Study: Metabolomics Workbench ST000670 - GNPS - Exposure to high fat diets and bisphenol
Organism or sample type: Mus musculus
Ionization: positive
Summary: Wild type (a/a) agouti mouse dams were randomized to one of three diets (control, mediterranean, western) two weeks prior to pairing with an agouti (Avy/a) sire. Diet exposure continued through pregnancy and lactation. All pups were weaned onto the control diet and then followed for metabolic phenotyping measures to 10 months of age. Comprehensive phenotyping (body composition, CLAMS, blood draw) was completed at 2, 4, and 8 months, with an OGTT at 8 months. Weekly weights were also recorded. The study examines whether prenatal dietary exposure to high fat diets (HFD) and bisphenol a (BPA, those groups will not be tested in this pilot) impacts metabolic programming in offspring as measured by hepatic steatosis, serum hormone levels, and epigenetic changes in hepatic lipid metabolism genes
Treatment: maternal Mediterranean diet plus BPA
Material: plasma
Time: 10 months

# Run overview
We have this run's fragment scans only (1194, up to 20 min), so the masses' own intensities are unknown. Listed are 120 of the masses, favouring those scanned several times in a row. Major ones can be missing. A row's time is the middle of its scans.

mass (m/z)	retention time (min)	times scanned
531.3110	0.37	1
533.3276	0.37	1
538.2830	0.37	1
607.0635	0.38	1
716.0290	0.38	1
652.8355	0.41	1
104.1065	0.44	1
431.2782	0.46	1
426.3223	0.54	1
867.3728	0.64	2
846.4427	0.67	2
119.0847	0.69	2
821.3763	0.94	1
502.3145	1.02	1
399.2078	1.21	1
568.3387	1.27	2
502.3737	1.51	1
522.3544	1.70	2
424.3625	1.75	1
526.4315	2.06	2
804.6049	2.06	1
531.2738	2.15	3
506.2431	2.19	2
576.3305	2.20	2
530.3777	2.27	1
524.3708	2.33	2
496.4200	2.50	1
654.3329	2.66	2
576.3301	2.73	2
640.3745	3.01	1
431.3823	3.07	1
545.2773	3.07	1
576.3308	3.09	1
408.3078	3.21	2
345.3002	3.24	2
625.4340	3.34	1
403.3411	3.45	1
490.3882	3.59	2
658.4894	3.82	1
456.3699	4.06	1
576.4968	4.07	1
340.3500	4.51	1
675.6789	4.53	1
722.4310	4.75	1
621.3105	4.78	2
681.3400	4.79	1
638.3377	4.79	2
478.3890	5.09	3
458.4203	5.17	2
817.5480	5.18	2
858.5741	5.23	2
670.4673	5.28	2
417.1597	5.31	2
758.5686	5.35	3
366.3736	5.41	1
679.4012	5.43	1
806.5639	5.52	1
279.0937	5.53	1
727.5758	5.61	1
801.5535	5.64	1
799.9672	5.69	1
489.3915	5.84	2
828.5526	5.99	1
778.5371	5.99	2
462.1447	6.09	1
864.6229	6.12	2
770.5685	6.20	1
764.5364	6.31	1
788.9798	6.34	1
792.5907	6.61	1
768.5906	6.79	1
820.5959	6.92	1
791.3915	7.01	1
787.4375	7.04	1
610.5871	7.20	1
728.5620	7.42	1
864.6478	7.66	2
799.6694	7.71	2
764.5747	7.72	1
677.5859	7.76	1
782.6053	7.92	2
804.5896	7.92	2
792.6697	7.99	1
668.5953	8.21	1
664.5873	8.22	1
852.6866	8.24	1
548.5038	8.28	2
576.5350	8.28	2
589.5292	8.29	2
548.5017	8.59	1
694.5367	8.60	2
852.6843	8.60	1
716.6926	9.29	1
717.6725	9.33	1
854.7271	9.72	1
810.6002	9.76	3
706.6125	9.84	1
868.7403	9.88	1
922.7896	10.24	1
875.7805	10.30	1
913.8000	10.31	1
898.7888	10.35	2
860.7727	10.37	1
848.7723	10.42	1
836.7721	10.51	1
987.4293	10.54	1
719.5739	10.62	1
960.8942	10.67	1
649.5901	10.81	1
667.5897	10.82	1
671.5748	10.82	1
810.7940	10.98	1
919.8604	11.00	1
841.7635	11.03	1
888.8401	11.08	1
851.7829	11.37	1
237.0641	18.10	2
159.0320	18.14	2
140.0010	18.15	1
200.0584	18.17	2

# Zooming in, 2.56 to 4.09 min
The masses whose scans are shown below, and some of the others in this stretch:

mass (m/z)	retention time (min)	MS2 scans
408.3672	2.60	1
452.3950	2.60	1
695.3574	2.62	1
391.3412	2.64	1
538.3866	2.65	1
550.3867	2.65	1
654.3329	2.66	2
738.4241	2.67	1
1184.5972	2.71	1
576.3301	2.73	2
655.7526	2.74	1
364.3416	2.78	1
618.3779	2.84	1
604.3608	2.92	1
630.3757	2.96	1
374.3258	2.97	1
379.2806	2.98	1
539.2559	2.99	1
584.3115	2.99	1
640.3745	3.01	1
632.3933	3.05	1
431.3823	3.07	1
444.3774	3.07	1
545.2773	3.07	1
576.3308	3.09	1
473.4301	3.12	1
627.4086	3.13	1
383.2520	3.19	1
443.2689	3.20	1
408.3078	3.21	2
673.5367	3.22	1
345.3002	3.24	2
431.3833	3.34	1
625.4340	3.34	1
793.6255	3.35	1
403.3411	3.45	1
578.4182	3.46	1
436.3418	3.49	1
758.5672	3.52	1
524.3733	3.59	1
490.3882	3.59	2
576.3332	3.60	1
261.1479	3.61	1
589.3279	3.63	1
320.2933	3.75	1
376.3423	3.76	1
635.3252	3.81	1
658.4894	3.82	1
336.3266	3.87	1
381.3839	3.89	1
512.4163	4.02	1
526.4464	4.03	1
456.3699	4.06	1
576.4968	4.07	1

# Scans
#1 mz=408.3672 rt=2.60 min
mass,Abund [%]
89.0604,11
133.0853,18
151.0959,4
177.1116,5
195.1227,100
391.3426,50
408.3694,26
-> Tentatively 2-[2-[2-(2-tetradecoxyethoxy)ethoxy]ethoxy]ethanol, CCCCCCCCCCCCCCOCCOCCOCCOCCO or a related isomer (C22H46O5, [M+NH4]+). Class: Organooxygen compounds.
Assigned peaks:
408.3694: precursor
391.3426: C22H47O5+ (loss of NH3)
195.1227: C8H19O5+

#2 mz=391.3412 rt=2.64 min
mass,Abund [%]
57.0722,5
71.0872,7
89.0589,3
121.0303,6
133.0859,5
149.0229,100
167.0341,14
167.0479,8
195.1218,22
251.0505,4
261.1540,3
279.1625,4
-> Comes out with scan 1, and the two masses fit one molecule, C22H46O5, as [M+NH4]+ there and [M+H]+ here. So this ion is probably C22H47O5+.

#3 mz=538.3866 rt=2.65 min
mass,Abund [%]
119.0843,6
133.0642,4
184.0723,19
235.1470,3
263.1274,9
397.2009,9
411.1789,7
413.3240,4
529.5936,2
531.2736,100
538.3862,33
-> Composition C27H57NO7P+; not identified further. Some main peaks are unassigned, so the spectrum may be mixed.

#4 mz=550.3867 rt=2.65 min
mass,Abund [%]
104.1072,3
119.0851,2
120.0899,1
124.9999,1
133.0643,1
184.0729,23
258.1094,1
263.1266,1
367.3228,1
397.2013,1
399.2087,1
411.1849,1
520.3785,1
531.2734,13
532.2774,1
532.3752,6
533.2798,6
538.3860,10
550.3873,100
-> LPC 20:1, C28H56NO7P, [M+H]+; lysophosphatidylcholine by its class-specific fragments.
Assigned peaks:
550.3873: precursor
532.3752: C28H55NO6P+ (loss of H2O)
184.0729: C5H15NO4P+
124.9999: C2H6O4P+
119.0851: C9H11+
104.1072: C5H14NO+

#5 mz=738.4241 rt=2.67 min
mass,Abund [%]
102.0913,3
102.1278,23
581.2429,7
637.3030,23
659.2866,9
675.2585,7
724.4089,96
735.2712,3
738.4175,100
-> Small ions: 102.1278 C6H16N+. Tentative formulas, best first: C35H64NO15+ 0.13.

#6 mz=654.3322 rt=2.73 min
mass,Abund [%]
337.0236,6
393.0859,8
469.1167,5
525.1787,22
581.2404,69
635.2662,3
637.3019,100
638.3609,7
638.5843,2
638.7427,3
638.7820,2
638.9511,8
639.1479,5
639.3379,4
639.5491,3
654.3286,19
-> Tentatively CC(C)(C)c1ccc(OP2(=O)OCC3(CO2)COP(=O)(Oc2ccc(C(C)(C)C)cc2C(C)(C)C)OC3)c(C(C)(C)C)c1 (C33H50O8P2, [M+NH4]+).
Assigned peaks:
654.3286: precursor
637.3019: C33H51O8P2+ (loss of NH3)
581.2404: C29H43O8P2+ (loss of C4H11N)
525.1787: C25H35O8P2+ (loss of C8H19N)
469.1167: C21H27O8P2+ (loss of C12H27N)
393.0859: C15H23O8P2+
Structure candidates for C33H50O8P2 [M+NH4]+, most likely first:
CC(C)(C)c1ccc(OP2(=O)OCC3(CO2)COP(=O)(Oc2ccc(C(C)(C)C)cc2C(C)(C)C)OC3)c(C(C)(C)C)c1 0.63
none of these 0.37

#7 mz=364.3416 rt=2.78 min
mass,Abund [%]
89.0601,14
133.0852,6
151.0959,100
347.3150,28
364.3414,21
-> [M+NH4]+ of C20H42O4; probably 2-[2-(2-tetradecoxyethoxy)ethoxy]ethanol, CCCCCCCCCCCCCCOCCOCCOCCO or a near isomer. Class: Organooxygen compounds.
Assigned peaks:
364.3414: precursor
347.3150: C20H43O4+ (loss of NH3)
151.0959: C6H15O4+

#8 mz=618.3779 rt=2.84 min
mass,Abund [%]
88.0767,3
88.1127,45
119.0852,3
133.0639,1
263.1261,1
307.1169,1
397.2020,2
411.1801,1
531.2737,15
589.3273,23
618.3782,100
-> Small ions: 119.0852 C9H11+, 88.1127 C5H14N+, 88.0767 C4H10NO+.

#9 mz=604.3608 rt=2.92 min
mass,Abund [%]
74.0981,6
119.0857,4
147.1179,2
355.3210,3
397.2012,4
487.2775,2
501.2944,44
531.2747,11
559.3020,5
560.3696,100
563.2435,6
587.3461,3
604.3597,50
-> Losses from the precursor: CO2 to 560.3696. Tentative formulas, best first: C30H55NO9P+ 0.14.

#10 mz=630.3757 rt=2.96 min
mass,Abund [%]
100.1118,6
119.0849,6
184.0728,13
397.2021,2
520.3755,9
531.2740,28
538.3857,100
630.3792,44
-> Small ions: 119.0849 C9H11+, 100.1118 C6H14N+. Tentative formulas, best first: C32H57NO9P+ 0.12.

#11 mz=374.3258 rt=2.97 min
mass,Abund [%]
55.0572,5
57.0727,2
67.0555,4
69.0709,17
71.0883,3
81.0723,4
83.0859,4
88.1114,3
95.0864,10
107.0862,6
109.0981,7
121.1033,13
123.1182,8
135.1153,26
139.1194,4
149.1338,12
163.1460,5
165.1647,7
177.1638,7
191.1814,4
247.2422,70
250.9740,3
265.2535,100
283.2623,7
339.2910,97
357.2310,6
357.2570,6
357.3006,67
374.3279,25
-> Probably MG 18:1, C21H40O4, as [M+NH4]+.
Assigned peaks:
374.3279: precursor
357.3006: C21H41O4+ (loss of NH3)
339.2910: C21H39O3+ (loss of H2O + NH3)
283.2623: C18H35O2+ (loss of C3H9NO2)
265.2535: C18H33O+
247.2422: C18H31+
177.1638: C13H21+
165.1647: C12H21+
107.0862: C8H11+
95.0864: C7H11+
83.0859: C6H11+
69.0709: C5H9+

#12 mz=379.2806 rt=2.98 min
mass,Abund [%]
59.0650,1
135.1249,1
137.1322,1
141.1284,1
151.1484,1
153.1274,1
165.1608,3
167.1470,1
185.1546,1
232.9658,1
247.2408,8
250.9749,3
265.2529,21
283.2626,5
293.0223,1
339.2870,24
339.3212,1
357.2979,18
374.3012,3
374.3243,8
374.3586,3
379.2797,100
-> Elutes with scan 11, and together they fit one molecule, C21H40O4, as [M+NH4]+ there and [M+Na]+ here. That would make the ion C21H40NaO4+.
Assigned peaks:
379.2797: precursor
283.2626: C18H35O2+ (loss of C3H5NaO2)
265.2529: C18H33O+ (loss of C3H7NaO3)
185.1546: C11H21O2+ (loss of C10H19NaO2)
153.1274: C10H17O+
141.1284: C9H17O+
137.1322: C10H17+

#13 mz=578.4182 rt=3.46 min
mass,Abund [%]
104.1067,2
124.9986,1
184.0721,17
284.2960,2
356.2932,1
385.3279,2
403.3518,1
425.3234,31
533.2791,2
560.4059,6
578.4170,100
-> [M+H]+ of LPC 22:1, C30H60NO7P (rule-based lipid annotation).
Assigned peaks:
578.4170: precursor
560.4059: C30H59NO6P+ (loss of H2O)
385.3279: C23H45O4+ (loss of C7H16NO3P)
284.2960: C18H38NO+
184.0721: C5H15NO4P+
104.1067: C5H14NO+

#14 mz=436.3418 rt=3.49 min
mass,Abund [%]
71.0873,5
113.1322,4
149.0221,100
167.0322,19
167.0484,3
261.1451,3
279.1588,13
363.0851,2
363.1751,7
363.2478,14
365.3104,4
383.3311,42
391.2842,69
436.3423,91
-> C26H46NO4+; most likely C26H42O4 as [M+NH4]+. No structure assigned. Class: Benzene and substituted derivatives.
Assigned peaks:
436.3423: precursor
391.2842: C24H39O4+ (loss of C2H7N)
279.1588: C16H23O4+ (loss of C10H23N)
149.0221: C8H5O3+
113.1322: C8H17+

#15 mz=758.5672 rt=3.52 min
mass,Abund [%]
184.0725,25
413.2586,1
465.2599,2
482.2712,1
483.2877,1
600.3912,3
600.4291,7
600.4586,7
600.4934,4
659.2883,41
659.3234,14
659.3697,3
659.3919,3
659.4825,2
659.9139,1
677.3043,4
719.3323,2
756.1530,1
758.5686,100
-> Lipid: PC 34:2 (C42H80NO8P, [M+H]+).
Assigned peaks:
758.5686: precursor
659.4825: C40H68O5P+
600.4586: C30H67NO8P+ (loss of C12H14)
465.2599: C22H42O8P+
184.0725: C5H15NO4P+

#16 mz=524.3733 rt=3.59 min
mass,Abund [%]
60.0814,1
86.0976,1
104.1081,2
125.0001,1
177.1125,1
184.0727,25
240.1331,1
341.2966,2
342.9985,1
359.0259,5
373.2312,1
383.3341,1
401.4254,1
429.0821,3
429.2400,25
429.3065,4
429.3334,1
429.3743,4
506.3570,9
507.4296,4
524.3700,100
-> lysophosphatidylcholine; LPC 18:0; C26H54NO7P; [M+H]+.
Assigned peaks:
524.3700: precursor
506.3570: C26H53NO6P+ (loss of H2O)
184.0727: C5H15NO4P+
125.0001: C2H6O4P+

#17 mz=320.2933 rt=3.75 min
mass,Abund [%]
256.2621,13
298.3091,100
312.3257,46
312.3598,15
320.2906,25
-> Tentative composition C19H39NNaO+. Some main peaks are unassigned, so the spectrum may be mixed.

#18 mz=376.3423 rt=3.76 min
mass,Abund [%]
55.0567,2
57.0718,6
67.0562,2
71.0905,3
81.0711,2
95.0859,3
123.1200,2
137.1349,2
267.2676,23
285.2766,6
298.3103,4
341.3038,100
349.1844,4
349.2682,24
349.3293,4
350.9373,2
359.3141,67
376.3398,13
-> C21H46NO4+; most likely C21H42O4 as [M+NH4]+. No structure assigned. Class: Glycerolipids.
Assigned peaks:
376.3398: precursor
359.3141: C21H43O4+ (loss of NH3)
341.3038: C21H41O3+ (loss of H2O + NH3)
298.3103: C19H40NO+ (loss of C2H6O3)
285.2766: C18H37O2+ (loss of C3H9NO2)
267.2676: C18H35O+

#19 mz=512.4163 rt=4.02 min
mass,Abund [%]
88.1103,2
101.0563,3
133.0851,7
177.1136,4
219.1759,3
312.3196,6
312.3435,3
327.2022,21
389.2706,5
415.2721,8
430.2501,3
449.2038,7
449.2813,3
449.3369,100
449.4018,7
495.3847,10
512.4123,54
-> Tentative composition C26H58NO8+.

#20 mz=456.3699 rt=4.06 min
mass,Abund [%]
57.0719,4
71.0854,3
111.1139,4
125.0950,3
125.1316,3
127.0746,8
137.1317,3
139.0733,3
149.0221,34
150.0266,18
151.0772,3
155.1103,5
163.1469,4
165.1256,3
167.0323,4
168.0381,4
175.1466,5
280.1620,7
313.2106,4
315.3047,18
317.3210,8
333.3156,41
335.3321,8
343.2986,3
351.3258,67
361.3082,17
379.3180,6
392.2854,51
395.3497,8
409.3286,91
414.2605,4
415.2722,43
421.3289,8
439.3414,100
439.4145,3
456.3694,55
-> Tentative composition C26H50NO5+.
Assigned peaks:
456.3694: precursor
439.3414: C26H47O5+ (loss of NH3)
421.3289: C26H45O4+ (loss of H2O + NH3)
409.3286: C25H45O4+ (loss of CH5NO)
395.3497: C25H47O3+ (loss of CH3NO2)
379.3180: C24H43O3+ (loss of C2H7NO2)
361.3082: C24H41O2+
351.3258: C23H43O2+ (loss of C3H7NO3)
335.3321: C23H43O+ (loss of C3H7NO4)
333.3156: C23H41O+ (loss of C3H9NO4)
317.3210: C23H41+ (loss of C3H9NO5)
315.3047: C23H39+
175.1466: C13H19+
149.0221: C8H5O3+
127.0746: C7H11O2+
Structure candidates for C26H46O5 [M+NH4]+, most likely first:
CCCCCCCCCCCCCCCCCC=C1CC(CO)(COC(C)=O)OC1=O 0.08
CC(C)CC(CC=C1CC(CO)(COC(=O)CC(C(C)C)C(C)C)OC1=O)CC(C)C 0.05
none of these 0.87

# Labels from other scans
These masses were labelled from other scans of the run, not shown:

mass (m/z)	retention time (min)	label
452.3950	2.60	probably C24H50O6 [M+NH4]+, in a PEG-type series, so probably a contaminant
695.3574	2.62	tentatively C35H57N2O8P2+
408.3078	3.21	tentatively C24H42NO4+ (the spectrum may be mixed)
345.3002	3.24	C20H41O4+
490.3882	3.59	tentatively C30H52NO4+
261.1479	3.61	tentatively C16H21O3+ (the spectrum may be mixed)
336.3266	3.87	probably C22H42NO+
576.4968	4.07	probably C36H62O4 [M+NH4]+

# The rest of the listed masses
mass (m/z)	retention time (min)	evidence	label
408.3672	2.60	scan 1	tentatively 2-[2-[2-(2-tetradecoxyethoxy)ethoxy]ethoxy]ethanol or an isomer, C22H46O5 [M+NH4]+, usually a lab contaminant
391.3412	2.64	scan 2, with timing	probably [M+H]+ of the molecule that gives 408.3672 (C22H46O5), usually a lab contaminant
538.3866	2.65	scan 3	probably C27H57NO7P+ (the spectrum may be mixed)
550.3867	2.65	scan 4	LPC 20:1, C28H56NO7P [M+H]+
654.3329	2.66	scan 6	tentatively CC(C)(C)c1ccc(OP2(=O)OCC3(CO2)COP(=O)(Oc2ccc(C(C)(C)C)cc2C(C)(C)C)OC3)c(C(C)(C)C)c1, C33H50O8P2 [M+NH4]+, usually a lab contaminant
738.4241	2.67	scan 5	unlabelled
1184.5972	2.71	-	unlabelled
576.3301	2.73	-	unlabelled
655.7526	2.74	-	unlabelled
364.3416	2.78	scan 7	likely 2-[2-(2-tetradecoxyethoxy)ethoxy]ethanol or an isomer, C20H42O4 [M+NH4]+, usually a lab contaminant
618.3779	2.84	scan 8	unlabelled
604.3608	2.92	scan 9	unlabelled
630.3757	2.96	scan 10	unlabelled
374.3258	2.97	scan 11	likely MG 18:1, C21H40O4 [M+NH4]+
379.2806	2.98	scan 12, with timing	probably [M+Na]+ of the molecule that gives 374.3258 (likely MG 18:1)
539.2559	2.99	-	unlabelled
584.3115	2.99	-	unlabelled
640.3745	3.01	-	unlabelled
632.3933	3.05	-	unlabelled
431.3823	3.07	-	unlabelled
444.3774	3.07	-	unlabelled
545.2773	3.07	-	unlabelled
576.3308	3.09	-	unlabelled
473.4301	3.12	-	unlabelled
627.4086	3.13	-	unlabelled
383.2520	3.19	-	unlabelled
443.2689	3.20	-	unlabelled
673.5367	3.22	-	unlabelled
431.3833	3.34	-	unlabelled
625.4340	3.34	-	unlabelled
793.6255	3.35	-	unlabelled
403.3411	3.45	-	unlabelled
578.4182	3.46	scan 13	LPC 22:1, C30H60NO7P [M+H]+
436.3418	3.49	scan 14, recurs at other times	probably C26H42O4 [M+NH4]+ (perhaps background, or a peak's tail)
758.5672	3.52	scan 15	PC 34:2, C42H80NO8P [M+H]+
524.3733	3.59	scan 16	LPC 18:0, C26H54NO7P [M+H]+
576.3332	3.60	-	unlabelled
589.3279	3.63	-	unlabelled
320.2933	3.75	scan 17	tentatively C19H39NNaO+ (the spectrum may be mixed)
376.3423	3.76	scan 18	probably C21H42O4 [M+NH4]+
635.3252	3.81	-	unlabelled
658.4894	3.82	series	probably an ethoxylated polymer, in a series 44.026 Da apart in neutral mass
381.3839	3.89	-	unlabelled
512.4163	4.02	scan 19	tentatively C26H58NO8+
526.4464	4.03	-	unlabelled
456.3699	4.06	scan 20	tentatively C26H50NO5+

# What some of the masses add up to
- At 2.60 min, 2 masses probably come from one molecule, tentatively 2-[2-[2-(2-tetradecoxyethoxy)ethoxy]ethoxy]ethanol or an isomer (C22H46O5), usually a lab contaminant: 408.3672 [M+NH4]+ and 391.3412 [M+H]+.
- At 2.97 min, 2 masses probably come from one molecule, likely MG 18:1 (C21H40O4): 374.3258 [M+NH4]+ and 379.2806 [M+Na]+.